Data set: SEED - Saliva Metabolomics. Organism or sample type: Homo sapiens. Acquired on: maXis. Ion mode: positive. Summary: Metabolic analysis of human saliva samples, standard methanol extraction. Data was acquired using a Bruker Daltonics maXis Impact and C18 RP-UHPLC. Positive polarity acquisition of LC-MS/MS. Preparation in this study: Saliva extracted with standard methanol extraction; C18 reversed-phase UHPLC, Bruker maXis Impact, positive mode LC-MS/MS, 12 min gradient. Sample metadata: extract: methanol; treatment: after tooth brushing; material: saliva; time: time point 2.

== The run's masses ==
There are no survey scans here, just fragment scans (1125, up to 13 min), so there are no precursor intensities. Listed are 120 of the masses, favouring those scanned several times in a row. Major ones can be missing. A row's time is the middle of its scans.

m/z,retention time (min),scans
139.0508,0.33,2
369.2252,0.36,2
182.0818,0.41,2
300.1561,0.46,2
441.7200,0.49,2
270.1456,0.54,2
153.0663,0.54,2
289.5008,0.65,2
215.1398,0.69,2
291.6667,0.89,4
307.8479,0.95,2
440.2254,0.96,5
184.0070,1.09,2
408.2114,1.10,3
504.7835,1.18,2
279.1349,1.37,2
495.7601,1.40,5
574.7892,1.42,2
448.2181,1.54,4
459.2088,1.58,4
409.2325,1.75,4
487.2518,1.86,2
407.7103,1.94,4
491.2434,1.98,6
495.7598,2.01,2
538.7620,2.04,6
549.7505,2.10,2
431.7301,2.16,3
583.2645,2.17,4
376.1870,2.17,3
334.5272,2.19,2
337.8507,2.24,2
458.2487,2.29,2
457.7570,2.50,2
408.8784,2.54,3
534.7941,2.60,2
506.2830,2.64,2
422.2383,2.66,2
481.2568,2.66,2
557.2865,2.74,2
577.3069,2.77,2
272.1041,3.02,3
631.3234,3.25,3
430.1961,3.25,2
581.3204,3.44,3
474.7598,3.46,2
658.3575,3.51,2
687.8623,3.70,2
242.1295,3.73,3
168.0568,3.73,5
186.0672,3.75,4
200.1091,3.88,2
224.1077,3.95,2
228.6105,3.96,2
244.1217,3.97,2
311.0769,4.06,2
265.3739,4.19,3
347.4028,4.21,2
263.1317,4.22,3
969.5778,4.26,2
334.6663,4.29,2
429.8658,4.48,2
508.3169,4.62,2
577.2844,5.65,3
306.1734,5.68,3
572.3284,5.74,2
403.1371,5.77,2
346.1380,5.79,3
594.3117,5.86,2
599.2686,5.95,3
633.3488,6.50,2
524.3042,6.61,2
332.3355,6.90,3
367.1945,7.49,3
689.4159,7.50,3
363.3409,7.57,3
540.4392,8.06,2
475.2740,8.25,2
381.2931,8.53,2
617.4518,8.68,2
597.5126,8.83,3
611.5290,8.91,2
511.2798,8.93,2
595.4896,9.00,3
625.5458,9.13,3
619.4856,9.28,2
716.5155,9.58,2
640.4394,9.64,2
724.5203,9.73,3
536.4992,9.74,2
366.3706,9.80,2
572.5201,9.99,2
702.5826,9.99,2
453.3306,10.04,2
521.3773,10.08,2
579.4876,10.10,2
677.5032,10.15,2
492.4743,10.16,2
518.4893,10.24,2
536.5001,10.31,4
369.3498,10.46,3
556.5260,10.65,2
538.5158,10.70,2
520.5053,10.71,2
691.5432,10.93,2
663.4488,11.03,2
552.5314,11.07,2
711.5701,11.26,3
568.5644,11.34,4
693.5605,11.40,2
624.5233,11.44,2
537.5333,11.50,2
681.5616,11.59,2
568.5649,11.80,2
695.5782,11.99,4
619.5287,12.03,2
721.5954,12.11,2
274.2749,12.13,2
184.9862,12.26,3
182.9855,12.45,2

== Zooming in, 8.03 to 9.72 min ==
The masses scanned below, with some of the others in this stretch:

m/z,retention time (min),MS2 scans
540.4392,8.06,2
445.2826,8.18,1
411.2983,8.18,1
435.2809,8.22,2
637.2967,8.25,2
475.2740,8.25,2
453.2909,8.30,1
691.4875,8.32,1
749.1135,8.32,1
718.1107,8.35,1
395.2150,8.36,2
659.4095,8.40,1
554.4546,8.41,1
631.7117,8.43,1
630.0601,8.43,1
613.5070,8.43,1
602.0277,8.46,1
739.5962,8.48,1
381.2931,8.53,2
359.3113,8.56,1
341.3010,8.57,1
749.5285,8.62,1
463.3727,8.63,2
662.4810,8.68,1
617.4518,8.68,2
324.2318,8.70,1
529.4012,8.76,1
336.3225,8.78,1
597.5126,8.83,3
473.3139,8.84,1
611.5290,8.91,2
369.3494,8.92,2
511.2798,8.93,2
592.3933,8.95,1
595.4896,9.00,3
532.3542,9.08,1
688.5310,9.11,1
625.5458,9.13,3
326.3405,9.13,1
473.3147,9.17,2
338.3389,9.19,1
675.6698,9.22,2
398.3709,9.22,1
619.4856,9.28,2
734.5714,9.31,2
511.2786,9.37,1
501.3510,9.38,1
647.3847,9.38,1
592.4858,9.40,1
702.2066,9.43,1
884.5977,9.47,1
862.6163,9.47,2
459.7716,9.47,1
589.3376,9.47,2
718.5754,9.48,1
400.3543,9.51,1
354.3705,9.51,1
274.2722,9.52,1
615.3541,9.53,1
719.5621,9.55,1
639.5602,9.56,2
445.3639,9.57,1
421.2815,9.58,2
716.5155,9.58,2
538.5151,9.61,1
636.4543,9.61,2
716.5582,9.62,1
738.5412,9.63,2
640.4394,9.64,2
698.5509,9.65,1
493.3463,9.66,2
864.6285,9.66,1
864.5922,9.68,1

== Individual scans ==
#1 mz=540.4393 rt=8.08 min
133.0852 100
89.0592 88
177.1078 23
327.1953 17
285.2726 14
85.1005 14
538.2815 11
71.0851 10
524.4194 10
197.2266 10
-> Tentatively CCCCCCCCCCCCCCOCCOCCOCCOCCOCCOCCOCCO or a related isomer (C28H58O8, [M+NH4]+). Estimated probability 0.56.
Peak assignments:
71.0851 C5H11+
85.1005 C6H13+
197.2266 C14H29+
524.4194 C27H58NO8+

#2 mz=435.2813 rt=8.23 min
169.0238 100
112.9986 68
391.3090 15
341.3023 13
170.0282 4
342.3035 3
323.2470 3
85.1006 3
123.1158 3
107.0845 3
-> Ion C22H44O6P+, likely [M+H]+ of C22H43O6P; structure open. Much of the strong signal is not assigned to this ion.

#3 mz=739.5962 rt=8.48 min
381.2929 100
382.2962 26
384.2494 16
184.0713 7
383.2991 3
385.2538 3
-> Composition C42H84NaO8+; not identified further. Estimated probability 0.96.
Peak assignments:
381.2929 C21H42NaO4+

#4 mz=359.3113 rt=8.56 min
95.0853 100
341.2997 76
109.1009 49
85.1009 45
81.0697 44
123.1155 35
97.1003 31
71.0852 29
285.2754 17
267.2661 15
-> Probably MG 18:0, C21H42O4, as [M+H]+. Estimated probability 0.77.
Peak assignments:
71.0852 C5H11+
81.0697 C6H9+
85.1009 C6H13+
95.0853 C7H11+
97.1003 C7H13+
109.1009 C8H13+
123.1155 C9H15+
267.2661 C18H35O+
285.2754 C18H37O2+

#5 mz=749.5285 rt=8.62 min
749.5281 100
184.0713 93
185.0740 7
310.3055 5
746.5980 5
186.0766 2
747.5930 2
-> Ion formula probably C43H75NO7P+. What was isolated is the M+1 isotope of that ion. Estimated probability 0.55.

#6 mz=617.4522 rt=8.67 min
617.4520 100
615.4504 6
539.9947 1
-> Ion formula probably C34H66O7P+. Another ion of the same compound would help confirm this.

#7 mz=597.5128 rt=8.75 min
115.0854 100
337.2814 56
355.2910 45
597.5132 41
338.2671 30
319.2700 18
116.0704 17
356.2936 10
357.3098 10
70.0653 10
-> Ion C35H69N2O5+, likely [M+H]+ of C35H68N2O5; structure open. Estimated probability 0.98.
Peak assignments:
70.0653 C4H8N+
115.0854 C5H11N2O+
116.0704 C5H10NO2+
337.2814 C20H37N2O2+
338.2671 C20H36NO3+
357.3098 C20H41N2O3+
597.5132 C35H69N2O5+ (precursor)
Candidates for C35H68N2O5 [M+H]+, with the chance of each:
CCCCCCCCCCCCC(CC(=O)NC(CCCN)C(=O)O)OC(=O)CCCCCCCCCCCC(C)C (in silico) 7%
CC(C)CCCCCCCCCCCC(=O)OC(CCCCCCCCCC(C)C)CC(=O)NC(CCCN)C(=O)O (in silico) 5%
other 88%

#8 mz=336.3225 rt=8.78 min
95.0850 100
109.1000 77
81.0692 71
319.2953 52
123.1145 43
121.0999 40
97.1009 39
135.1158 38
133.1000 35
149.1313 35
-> Ion C22H42NO+, likely [M+H]+ of C22H41NO; structure open. Estimated probability 0.93.
Peak assignments:
81.0692 C6H9+
95.0850 C7H11+
97.1009 C7H13+
109.1000 C8H13+
121.0999 C9H13+
133.1000 C10H13+
135.1158 C10H15+
149.1313 C11H17+

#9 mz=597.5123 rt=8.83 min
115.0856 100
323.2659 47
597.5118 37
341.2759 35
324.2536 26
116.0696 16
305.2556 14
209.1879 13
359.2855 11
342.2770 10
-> Ion C35H69N2O5+, likely [M+H]+ of C35H68N2O5; structure open. Estimated probability 0.99. Likely class: Carboxylic acids and derivatives.
Peak assignments:
115.0856 C5H11N2O+
116.0696 C5H10NO2+
209.1879 C14H25O+
323.2659 C19H35N2O2+
324.2536 C19H34NO3+
341.2759 C19H37N2O3+
Candidates for C35H68N2O5 [M+H]+, with the chance of each:
CCCCCCCCCCCCCCCC(=O)OC(CCCCCCCCCCC)CC(=O)NC(CCCN)C(=O)O (in silico) 19%
CCCCCCCCCCCCCCCC(=O)OC(CCCCCC)CCCCCCC(=O)NC(CCCN)C(=O)O 4%
CCCCCCCCCCCCCCCC(=O)NCCCC(NC(=O)CC(O)CCCCCCCCCCC)C(=O)O (in silico) 3%
other 74%

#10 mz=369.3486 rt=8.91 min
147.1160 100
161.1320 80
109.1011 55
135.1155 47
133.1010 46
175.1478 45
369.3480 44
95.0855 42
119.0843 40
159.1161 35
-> Composition C27H45+; not identified further. Estimated probability 1.00. Likely class: Steroids and steroid derivatives.
Peak assignments:
95.0855 C7H11+
109.1011 C8H13+
119.0843 C9H11+
133.1010 C10H13+
135.1155 C10H15+
147.1160 C11H15+
159.1161 C12H15+
161.1320 C12H17+
175.1478 C13H19+
369.3480 C27H45+ (precursor)
Candidates, with the chance of each:
Cholesterol, CC(C)CCCC(C)C1CCC2C3CC=C4CC(O)CCC4(C)C3CCC12C as [M+H-H2O]+ 13%
5-beta-cholestan-3-beta,6-beta-diol, CC(C)CCCC(C)C1CCC2C3CC(O)C4CC(O)CCC4(C)C3CCC12C as [M+H-2H2O]+ 6%
CCCCCCC(C)C1CCC2C3CC=C4CC(O)CCC4(C)C3CCC12C as [M+H-H2O]+ 6%
CC(C)CCCC(C)C1CCC2C3CCC4CC(O)CC(O)C4(C)C3CCC12C as [M+H-2H2O]+ 5%
other 70%

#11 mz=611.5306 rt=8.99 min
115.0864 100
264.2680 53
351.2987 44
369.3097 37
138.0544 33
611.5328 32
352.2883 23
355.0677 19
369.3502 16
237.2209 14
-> Ion formula probably C36H71N2O5+. Estimated probability 0.69.
Peak assignments:
115.0864 C5H11N2O+
138.0544 C7H8NO2+
237.2209 C16H29O+
264.2680 C18H34N+
351.2987 C21H39N2O2+
352.2883 C21H38NO3+
369.3097 C21H41N2O3+
369.3502 C22H45N2O2+
611.5328 C36H71N2O5+ (precursor)
Candidates for C36H70N2O5 [M+H]+, with the chance of each:
CCCCCCCCCCCCCC(CC(=O)NC(CCCN)C(=O)O)OC(=O)CCCCCCCCCCCC(C)C (in silico) 8%
CC(C)CCCCCCCCCCCC(=O)OC(CCCCCCCCCCC(C)C)CC(=O)NC(CCCN)C(=O)O (in silico) 6%
other 86%

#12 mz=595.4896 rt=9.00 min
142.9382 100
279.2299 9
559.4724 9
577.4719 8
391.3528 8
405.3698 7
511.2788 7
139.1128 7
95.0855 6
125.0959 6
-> Ion formula probably C36H67O6+. The call may need more than this one scan. Much of the strong signal is not assigned to this ion.

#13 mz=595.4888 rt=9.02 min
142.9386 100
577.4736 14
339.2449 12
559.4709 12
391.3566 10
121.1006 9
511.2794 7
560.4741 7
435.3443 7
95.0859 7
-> Ion formula probably C36H67O6+. The call may need more than this one scan. Much of the strong signal is not assigned to this ion.

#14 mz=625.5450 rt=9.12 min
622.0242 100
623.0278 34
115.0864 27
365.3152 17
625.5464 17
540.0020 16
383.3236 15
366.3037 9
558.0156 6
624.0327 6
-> Composition C37H73N2O5+; not identified further. Much of the strong signal is not assigned to this ion.

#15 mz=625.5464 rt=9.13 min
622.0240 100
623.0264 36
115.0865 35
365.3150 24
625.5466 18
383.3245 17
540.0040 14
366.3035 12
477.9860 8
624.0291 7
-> Composition C37H73N2O5+; not identified further. Much of the strong signal is not assigned to this ion.

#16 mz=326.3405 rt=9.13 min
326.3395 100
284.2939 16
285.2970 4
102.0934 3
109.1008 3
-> Ion formula probably C21H44NO+. Estimated probability 0.84.
Peak assignments:
109.1008 C8H13+
284.2939 C18H38NO+
326.3395 C21H44NO+ (precursor)
Candidates for C21H43NO [M+H]+, with the chance of each:
N-propan-2-yloctadecanamide, CCCCCCCCCCCCCCCCCC(=O)NC(C)C 26%
16-methyl-N-propan-2-ylheptadecanamide, CC(C)CCCCCCCCCCCCCCC(=O)NC(C)C 14%
N-propyloctadecanamide, CCCCCCCCCCCCCCCCCC(=O)NCCC 4%
other 56%

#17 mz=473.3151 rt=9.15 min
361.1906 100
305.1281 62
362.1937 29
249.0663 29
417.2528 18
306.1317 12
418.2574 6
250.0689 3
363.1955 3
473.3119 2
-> Ion C29H46O3P+, likely [M+H]+ of C29H45O3P; structure open. Estimated probability 0.94. Likely class: Benzene and substituted derivatives.
Peak assignments:
249.0663 C13H14O3P+
305.1281 C17H22O3P+
361.1906 C21H30O3P+
417.2528 C25H38O3P+
Candidates for C29H45O3P [M+H]+, with the chance of each:
CC(C)(C)c1ccc(OP(C)(=O)Oc2ccc(C(C)(C)C)cc2C(C)(C)C)c(C(C)(C)C)c1 25%
bis(2,4-ditert-butylphenyl) methyl phosphite, COP(Oc1ccc(C(C)(C)C)cc1C(C)(C)C)Oc1ccc(C(C)(C)C)cc1C(C)(C)C 14%
Cc1cc(C(C)(C)C)c(OP(O)Oc2ccc(C(C)(C)C)cc2C(C)(C)C)c(C(C)(C)C)c1 11%
other 50%

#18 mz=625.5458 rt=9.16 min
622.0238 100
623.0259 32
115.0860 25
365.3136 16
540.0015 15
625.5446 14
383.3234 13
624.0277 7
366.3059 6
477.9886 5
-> Composition C37H73N2O5+; not identified further. Much of the strong signal is not assigned to this ion.

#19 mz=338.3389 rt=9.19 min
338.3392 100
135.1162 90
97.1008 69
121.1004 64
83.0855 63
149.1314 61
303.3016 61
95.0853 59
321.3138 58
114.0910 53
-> Ion formula probably C22H44NO+. Estimated probability 0.80.
Peak assignments:
83.0855 C6H11+
95.0853 C7H11+
97.1008 C7H13+
114.0910 C6H12NO+
121.1004 C9H13+
135.1162 C10H15+
149.1314 C11H17+
303.3016 C22H39+
321.3138 C22H41O+
338.3392 C22H44NO+ (precursor)

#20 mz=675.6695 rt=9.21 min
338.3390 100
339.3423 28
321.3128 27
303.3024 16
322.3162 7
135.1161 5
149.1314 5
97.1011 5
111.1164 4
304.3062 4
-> Composition C44H87N2O2+; not identified further. Estimated probability 1.00.
Peak assignments:
97.1011 C7H13+
111.1164 C8H15+
135.1161 C10H15+
149.1314 C11H17+
321.3128 C22H41O+
338.3390 C22H44NO+

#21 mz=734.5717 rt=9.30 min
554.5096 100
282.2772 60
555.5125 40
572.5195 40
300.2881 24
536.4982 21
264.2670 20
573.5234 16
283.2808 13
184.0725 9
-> Ion formula probably C40H80NO10+. This scan alone may not settle the call. Estimated probability 0.70.
Peak assignments:
264.2670 C18H34N+
282.2772 C18H36NO+
300.2881 C18H38NO2+
536.4982 C34H66NO3+
554.5096 C34H68NO4+
572.5195 C34H70NO5+

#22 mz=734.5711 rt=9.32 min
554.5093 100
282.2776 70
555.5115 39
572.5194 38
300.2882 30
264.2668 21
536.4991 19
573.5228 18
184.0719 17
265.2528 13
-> Ion formula probably C40H80NO10+. This scan alone may not settle the call. Estimated probability 0.66.
Peak assignments:
264.2668 C18H34N+
265.2528 C18H33O+
282.2776 C18H36NO+
300.2882 C18H38NO2+
536.4991 C34H66NO3+
554.5093 C34H68NO4+
572.5194 C34H70NO5+

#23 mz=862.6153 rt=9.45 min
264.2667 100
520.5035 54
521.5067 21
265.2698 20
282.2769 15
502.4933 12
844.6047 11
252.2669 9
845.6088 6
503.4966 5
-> Probably Hex2Cer 34:1;O2, C46H87NO13, as [M+H]+. Estimated probability 0.71.
Peak assignments:
252.2669 C17H34N+
264.2667 C18H34N+
282.2769 C18H36NO+
502.4933 C34H64NO+
520.5035 C34H66NO2+
844.6047 C46H86NO12+

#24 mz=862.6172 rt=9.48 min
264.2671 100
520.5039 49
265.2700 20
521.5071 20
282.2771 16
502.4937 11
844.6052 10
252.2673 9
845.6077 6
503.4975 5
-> Probably Hex2Cer 34:1;O2, C46H87NO13, as [M+H]+. Estimated probability 0.71.
Peak assignments:
252.2673 C17H34N+
264.2671 C18H34N+
282.2771 C18H36NO+
502.4937 C34H64NO+
520.5039 C34H66NO2+
844.6052 C46H86NO12+
845.6077 C46H85O13+

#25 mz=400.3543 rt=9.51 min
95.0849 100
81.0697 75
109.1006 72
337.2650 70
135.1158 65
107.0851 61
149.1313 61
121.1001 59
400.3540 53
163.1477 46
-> Ion formula probably C27H46NO+. Estimated probability 0.80.
Peak assignments:
81.0697 C6H9+
95.0849 C7H11+
107.0851 C8H11+
109.1006 C8H13+
121.1001 C9H13+
135.1158 C10H15+
149.1313 C11H17+
163.1477 C12H19+
400.3540 C27H46NO+ (precursor)
Candidates for C27H45NO [M+H]+, with the chance of each:
CC(C)CCCC(C)C1CCC2C3C(C)CC4NC(=O)C=CC4(C)C3CCC12C 6%
Spirosolane, CC1CCC2(NC1)OC1CC3C4CCC5CCCCC5(C)C4CCC3(C)C1C2C 4%
other 90%

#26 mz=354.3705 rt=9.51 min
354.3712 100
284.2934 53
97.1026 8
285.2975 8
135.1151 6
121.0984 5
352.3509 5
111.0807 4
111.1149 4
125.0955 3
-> Ion formula probably C23H48NO+. Estimated probability 0.66.
Peak assignments:
97.1026 C7H13+
111.0807 C7H11O+
111.1149 C8H15+
125.0955 C8H13O+
135.1151 C10H15+
284.2934 C18H38NO+
354.3712 C23H48NO+ (precursor)

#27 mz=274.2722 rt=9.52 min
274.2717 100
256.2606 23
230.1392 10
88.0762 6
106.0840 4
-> Ion C16H36NO2+, likely [M+H]+ of C16H35NO2; structure open. Estimated probability 0.86.
Peak assignments:
88.0762 C4H10NO+
256.2606 C16H34NO+
274.2717 C16H36NO2+ (precursor)
Candidates for C16H35NO2 [M+H]+, with the chance of each:
Lauryldiethanolamine, CCCCCCCCCCCCN(CCO)CCO 44%
other 56%

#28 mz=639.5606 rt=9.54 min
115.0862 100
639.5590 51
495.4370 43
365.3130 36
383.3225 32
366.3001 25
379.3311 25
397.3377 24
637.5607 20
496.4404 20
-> Ion C38H75N2O5+, likely [M+H]+ of C38H74N2O5; structure open. Estimated probability 0.76.
Peak assignments:
115.0862 C5H11N2O+
365.3130 C22H41N2O2+
366.3001 C22H40NO3+
379.3311 C23H43N2O2+
383.3225 C22H43N2O3+
397.3377 C23H45N2O3+
495.4370 C31H59O4+
Candidates for C38H74N2O5 [M+H]+, with the chance of each:
CCCCCCCCCCCCCCC(=O)OC(CCCCCCCCC)CCCCCCCC(=O)NC(CCCN)C(=O)O 15%
CCCCCCCCCCCCCCCC(=O)OC(CCCCCCCCCCCCCC)CC(=O)NC(CCCN)C(=O)O 9%
5-amino-2-(9-undecanoyloxydocosanoylamino)pentanoic acid, CCCCCCCCCCCCCC(CCCCCCCC(=O)NC(CCCN)C(=O)O)OC(=O)CCCCCCCCCC 7%
5-amino-2-(9-decanoyloxytricosanoylamino)pentanoic acid, CCCCCCCCCCCCCCC(CCCCCCCC(=O)NC(CCCN)C(=O)O)OC(=O)CCCCCCCCC 7%
5-amino-2-(9-dodecanoyloxyhenicosanoylamino)pentanoic acid, CCCCCCCCCCCCC(CCCCCCCC(=O)NC(CCCN)C(=O)O)OC(=O)CCCCCCCCCCC 6%
other 56%

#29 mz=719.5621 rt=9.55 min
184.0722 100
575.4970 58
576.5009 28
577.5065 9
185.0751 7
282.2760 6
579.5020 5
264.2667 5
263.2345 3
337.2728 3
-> Ion C39H80N2O7P+, likely [M+H]+ of C39H79N2O7P; structure open. Estimated probability 0.76.
Peak assignments:
184.0722 C5H15NO4P+
264.2667 C18H34N+
282.2760 C18H36NO+

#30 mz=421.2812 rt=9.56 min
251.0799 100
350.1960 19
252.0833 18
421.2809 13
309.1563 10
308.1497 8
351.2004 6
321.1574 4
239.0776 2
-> Ion C27H37N2O2+, likely [M+H]+ of C27H36N2O2; structure open. Estimated probability 1.00. Likely class: Anthracenes.
Peak assignments:
251.0799 C15H11N2O2+
309.1563 C19H21N2O2+
321.1574 C20H21N2O2+
421.2809 C27H37N2O2+ (precursor)
Candidates for C27H36N2O2 [M+H]+, with the chance of each:
1-(2-ethylhexylamino)-4-(pentylamino)anthracene-9,10-dione, CCCCCNc1ccc(NCC(CC)CCCC)c2c1C(=O)c1ccccc1C2=O 10%
CCCCCCCCNc1ccc(NCCCCC)c2c1C(=O)c1ccccc1C2=O (in silico) 9%
CCCCC(CC)CNc1ccc(NCCC(C)C)c2c1C(=O)c1ccccc1C2=O 9%
other 72%

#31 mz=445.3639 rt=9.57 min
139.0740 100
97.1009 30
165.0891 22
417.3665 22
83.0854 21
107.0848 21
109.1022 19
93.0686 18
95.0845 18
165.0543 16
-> Composition C29H49O3+; not identified further. Estimated probability 0.98.
Peak assignments:
83.0854 C6H11+
93.0686 C7H9+
95.0845 C7H11+
97.1009 C7H13+
107.0848 C8H11+
109.1022 C8H13+
139.0740 C8H11O2+
165.0543 C9H9O3+
165.0891 C10H13O2+
Candidates for C29H48O3 [M+H]+, with the chance of each:
Cc1c(C)c2c(c(C=O)c1O)CCC(C)(CCCC(C)CCCC(C)CCCC(C)C)O2 8%
CC(=CCC1=C(C)C(=O)C2(C)OC2(C)C1=O)CCCC(C)CCCC(C)CCCC(C)C 4%
other 88%

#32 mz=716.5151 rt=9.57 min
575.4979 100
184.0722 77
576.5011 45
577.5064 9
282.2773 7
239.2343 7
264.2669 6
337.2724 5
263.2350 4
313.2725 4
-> Composition C39H75NO8P+; not identified further. Estimated probability 1.00.
Peak assignments:
184.0722 C5H15NO4P+
239.2343 C16H31O+
263.2350 C18H31O+
264.2669 C18H34N+
282.2773 C18H36NO+
337.2724 C21H37O3+

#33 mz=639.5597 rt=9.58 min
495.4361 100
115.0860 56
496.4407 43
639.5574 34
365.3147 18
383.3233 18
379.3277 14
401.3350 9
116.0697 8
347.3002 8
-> Ion C38H75N2O5+, likely [M+H]+ of C38H74N2O5; structure open. Estimated probability 0.94.
Peak assignments:
115.0860 C5H11N2O+
116.0697 C5H10NO2+
365.3147 C22H41N2O2+
379.3277 C23H43N2O2+
383.3233 C22H43N2O3+
401.3350 C22H45N2O4+
495.4361 C31H59O4+
Candidates for C38H74N2O5 [M+H]+, with the chance of each:
CCCCCCCCCCCCCCCC(=O)OC(CCCCCCCCCCCCCC)CC(=O)NC(CCCN)C(=O)O 18%
other 82%

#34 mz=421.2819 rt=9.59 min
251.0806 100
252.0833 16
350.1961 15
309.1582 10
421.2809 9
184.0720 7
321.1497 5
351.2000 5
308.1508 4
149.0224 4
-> Ion C27H37N2O2+, likely [M+H]+ of C27H36N2O2; structure open. Estimated probability 0.75.
Peak assignments:
251.0806 C15H11N2O2+
309.1582 C19H21N2O2+
421.2809 C27H37N2O2+ (precursor)
Candidates for C27H36N2O2 [M+H]+, with the chance of each:
1-(2-ethylhexylamino)-4-(pentylamino)anthracene-9,10-dione, CCCCCNc1ccc(NCC(CC)CCCC)c2c1C(=O)c1ccccc1C2=O 13%
CCCCCCCCNc1ccc(NCCCCC)c2c1C(=O)c1ccccc1C2=O (in silico) 10%
other 77%

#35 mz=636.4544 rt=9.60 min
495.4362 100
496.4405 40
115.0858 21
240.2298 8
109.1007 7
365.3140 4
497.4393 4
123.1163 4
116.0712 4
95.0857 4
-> Composition C33H67NO8P+; not identified further. Estimated probability 1.00.
Peak assignments:
109.1007 C8H13+
240.2298 C15H30NO+
365.3140 C20H46O3P+

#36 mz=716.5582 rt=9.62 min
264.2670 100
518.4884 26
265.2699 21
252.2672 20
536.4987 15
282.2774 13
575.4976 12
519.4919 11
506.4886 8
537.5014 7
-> Probably HexCer 34:1;O3, C40H77NO9, as [M+H]+. Estimated probability 0.72.
Peak assignments:
252.2672 C17H34N+
264.2670 C18H34N+
282.2774 C18H36NO+
506.4886 C33H64NO2+
518.4884 C34H64NO2+
536.4987 C34H66NO3+
575.4976 C37H67O4+

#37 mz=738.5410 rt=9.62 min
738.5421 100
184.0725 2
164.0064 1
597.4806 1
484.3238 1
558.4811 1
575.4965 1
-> Appears at about the same time as scan 36, and the two masses fit one molecule, C40H77NO9, as [M+H]+ there and [M+Na]+ here. Without that clue: Probably PC O-34:5, C42H76NO7P, as [M+H]+. This scan alone may not settle the call. Estimated probability 0.73.
Peak assignments:
184.0725 C5H15NO4P+
738.5421 C42H77NO7P+ (precursor)

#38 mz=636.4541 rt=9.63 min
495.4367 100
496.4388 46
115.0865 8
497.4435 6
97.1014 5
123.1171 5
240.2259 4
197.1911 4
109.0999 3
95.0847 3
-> Ion C33H67NO8P+, likely [M+H]+ of C33H66NO8P; structure open. This scan alone may not settle the call. Estimated probability 0.92.
Peak assignments:
97.1014 C7H13+
123.1171 C9H15+
495.4367 C31H59O4+

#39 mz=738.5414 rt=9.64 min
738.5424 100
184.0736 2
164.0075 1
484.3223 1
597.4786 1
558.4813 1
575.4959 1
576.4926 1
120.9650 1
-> Comes out with scan 36, and together they fit one molecule, C40H77NO9, as [M+H]+ there and [M+Na]+ here. Going by this scan only: Probably PC O-34:5, C42H76NO7P, as [M+H]+. This scan alone may not settle the call. Estimated probability 0.78.

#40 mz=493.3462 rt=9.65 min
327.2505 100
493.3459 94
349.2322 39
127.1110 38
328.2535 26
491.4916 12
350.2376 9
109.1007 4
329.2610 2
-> Ion formula probably C27H50NaO6+.
Peak assignments:
127.1110 C8H15O+
349.2322 C19H34NaO4+
493.3459 C27H50NaO6+ (precursor)

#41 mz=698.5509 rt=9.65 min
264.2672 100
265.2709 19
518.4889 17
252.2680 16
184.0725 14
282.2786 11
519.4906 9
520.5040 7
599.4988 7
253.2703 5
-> Comes out with scan 36, and the two masses fit one molecule, C40H77NO9, as [M+H]+ there and [M+H-H2O]+ here. The ion is then C40H76NO8+.
Peak assignments:
252.2680 C17H34N+
264.2672 C18H34N+
282.2786 C18H36NO+
518.4889 C34H64NO2+
519.4906 C38H63+
520.5040 C34H66NO2+
599.4988 C39H67O4+

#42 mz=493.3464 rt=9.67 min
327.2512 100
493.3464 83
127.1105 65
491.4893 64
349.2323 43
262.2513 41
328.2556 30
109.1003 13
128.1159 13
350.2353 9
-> Ion formula probably C27H50NaO6+.
Peak assignments:
127.1105 C8H15O+
349.2323 C19H34NaO4+
493.3464 C27H50NaO6+ (precursor)

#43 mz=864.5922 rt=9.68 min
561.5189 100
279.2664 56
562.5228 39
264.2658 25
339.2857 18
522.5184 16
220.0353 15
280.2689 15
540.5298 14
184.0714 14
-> Ion C45H87NO12P+, likely [M+H]+ of C45H86NO12P; structure open. Estimated probability 0.91.
Peak assignments:
184.0714 C5H15NO4P+
220.0353 C7H11NO5P+
264.2658 C18H34N+
279.2664 C19H35O+
339.2857 C21H39O3+
Candidates for C45H86NO12P [M+H]+, with the chance of each:
CCCCCCCCC=CCCCCCCCC(=O)OC(COC=CCCCCCCCCCCCCCC)COP(=O)(O)OCCNCC1(O)OCC(O)C(O)C1O (in silico) 19%
CCCCCCCCC=CCCCCCCCCC(=O)OC(COC=CCCCCCCCCCCCCC)COP(=O)(O)OCCNCC1(O)OCC(O)C(O)C1O (in silico) 3%
other 78%

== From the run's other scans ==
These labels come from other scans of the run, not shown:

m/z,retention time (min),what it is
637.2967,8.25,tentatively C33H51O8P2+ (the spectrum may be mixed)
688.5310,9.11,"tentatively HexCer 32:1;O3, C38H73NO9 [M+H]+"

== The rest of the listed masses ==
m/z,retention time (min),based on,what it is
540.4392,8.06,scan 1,"tentatively CCCCCCCCCCCCCCOCCOCCOCCOCCOCCOCCOCCO or an isomer, C28H58O8 [M+NH4]+, usually a lab contaminant"
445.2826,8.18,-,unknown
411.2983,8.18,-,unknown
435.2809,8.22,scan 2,probably C22H43O6P [M+H]+ (the spectrum may be mixed)
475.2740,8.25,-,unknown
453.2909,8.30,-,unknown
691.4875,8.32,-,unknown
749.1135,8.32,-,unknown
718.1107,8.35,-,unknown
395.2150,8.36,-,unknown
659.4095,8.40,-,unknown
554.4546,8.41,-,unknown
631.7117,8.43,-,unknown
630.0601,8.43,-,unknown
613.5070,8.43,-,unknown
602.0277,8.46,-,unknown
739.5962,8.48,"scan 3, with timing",probably [2M+Na]+ of the molecule that gives 359.3113 (likely MG 18:0)
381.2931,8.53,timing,probably [M+Na]+ of the molecule that gives 359.3113 (likely MG 18:0)
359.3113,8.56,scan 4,"likely MG 18:0, C21H42O4 [M+H]+"
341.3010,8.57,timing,probably [M+H-H2O]+ of the molecule that gives 359.3113 (likely MG 18:0)
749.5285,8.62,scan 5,perhaps an isotope peak of C43H75NO7P+
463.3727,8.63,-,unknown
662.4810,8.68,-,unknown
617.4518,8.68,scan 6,tentatively C34H66O7P+
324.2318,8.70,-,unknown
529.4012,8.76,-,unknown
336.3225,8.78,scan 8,probably C22H41NO [M+H]+
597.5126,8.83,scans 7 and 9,probably C35H68N2O5 [M+H]+
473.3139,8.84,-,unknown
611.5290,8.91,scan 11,tentatively C36H71N2O5+
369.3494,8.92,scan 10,C27H45+
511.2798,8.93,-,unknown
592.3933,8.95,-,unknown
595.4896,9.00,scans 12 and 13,tentatively C36H67O6+ (the spectrum may be mixed)
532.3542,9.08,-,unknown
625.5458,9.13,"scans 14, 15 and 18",probably C37H73N2O5+ (the spectrum may be mixed)
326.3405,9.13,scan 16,tentatively C21H44NO+
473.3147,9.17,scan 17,probably C29H45O3P [M+H]+
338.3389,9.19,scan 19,tentatively C22H44NO+
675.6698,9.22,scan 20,C44H87N2O2+
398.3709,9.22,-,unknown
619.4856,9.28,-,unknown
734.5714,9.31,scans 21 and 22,tentatively C40H80NO10+
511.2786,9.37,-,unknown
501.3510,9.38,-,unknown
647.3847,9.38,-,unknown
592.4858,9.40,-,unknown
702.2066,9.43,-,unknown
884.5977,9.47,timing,probably [M+Na]+ of the molecule that gives 862.6163 (likely Hex2Cer 34:1;O2)
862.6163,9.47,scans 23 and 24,"likely Hex2Cer 34:1;O2, C46H87NO13 [M+H]+"
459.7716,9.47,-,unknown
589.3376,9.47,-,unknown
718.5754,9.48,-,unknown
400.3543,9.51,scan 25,tentatively C27H46NO+
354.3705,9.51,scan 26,tentatively C23H48NO+
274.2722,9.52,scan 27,probably C16H35NO2 [M+H]+
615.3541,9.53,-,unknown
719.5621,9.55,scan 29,probably C39H79N2O7P [M+H]+
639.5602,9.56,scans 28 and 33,probably C38H74N2O5 [M+H]+
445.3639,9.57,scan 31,C29H49O3+
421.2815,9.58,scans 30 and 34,probably C27H36N2O2 [M+H]+
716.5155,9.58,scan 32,C39H75NO8P+
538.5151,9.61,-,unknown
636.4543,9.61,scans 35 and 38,probably C33H66NO8P [M+H]+
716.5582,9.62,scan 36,"likely HexCer 34:1;O3, C40H77NO9 [M+H]+"
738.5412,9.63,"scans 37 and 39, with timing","likely PC O-34:5, C42H76NO7P [M+H]+, though it may just be [M+Na]+ of the molecule that gives 716.5582 (likely HexCer 34:1;O3)"
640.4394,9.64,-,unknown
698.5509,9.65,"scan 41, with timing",probably [M+H-H2O]+ of the molecule that gives 716.5582 (likely HexCer 34:1;O3)
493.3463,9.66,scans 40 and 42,tentatively C27H50NaO6+
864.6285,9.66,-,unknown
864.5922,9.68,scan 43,probably C45H86NO12P [M+H]+

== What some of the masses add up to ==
- At 8.56 min, 4 masses probably come from one molecule, likely MG 18:0 (C21H42O4): 359.3113 [M+H]+, 381.2931 [M+Na]+, 341.3010 [M+H-H2O]+ and 739.5962 [2M+Na]+.
- At 9.47 min, 2 masses probably come from one molecule, likely Hex2Cer 34:1;O2 (C46H87NO13): 862.6163 [M+H]+ and 884.5977 [M+Na]+.
- At 9.62 min, 2 masses probably come from one molecule, likely HexCer 34:1;O3 (C40H77NO9): 716.5582 [M+H]+ and 698.5509 [M+H-H2O]+.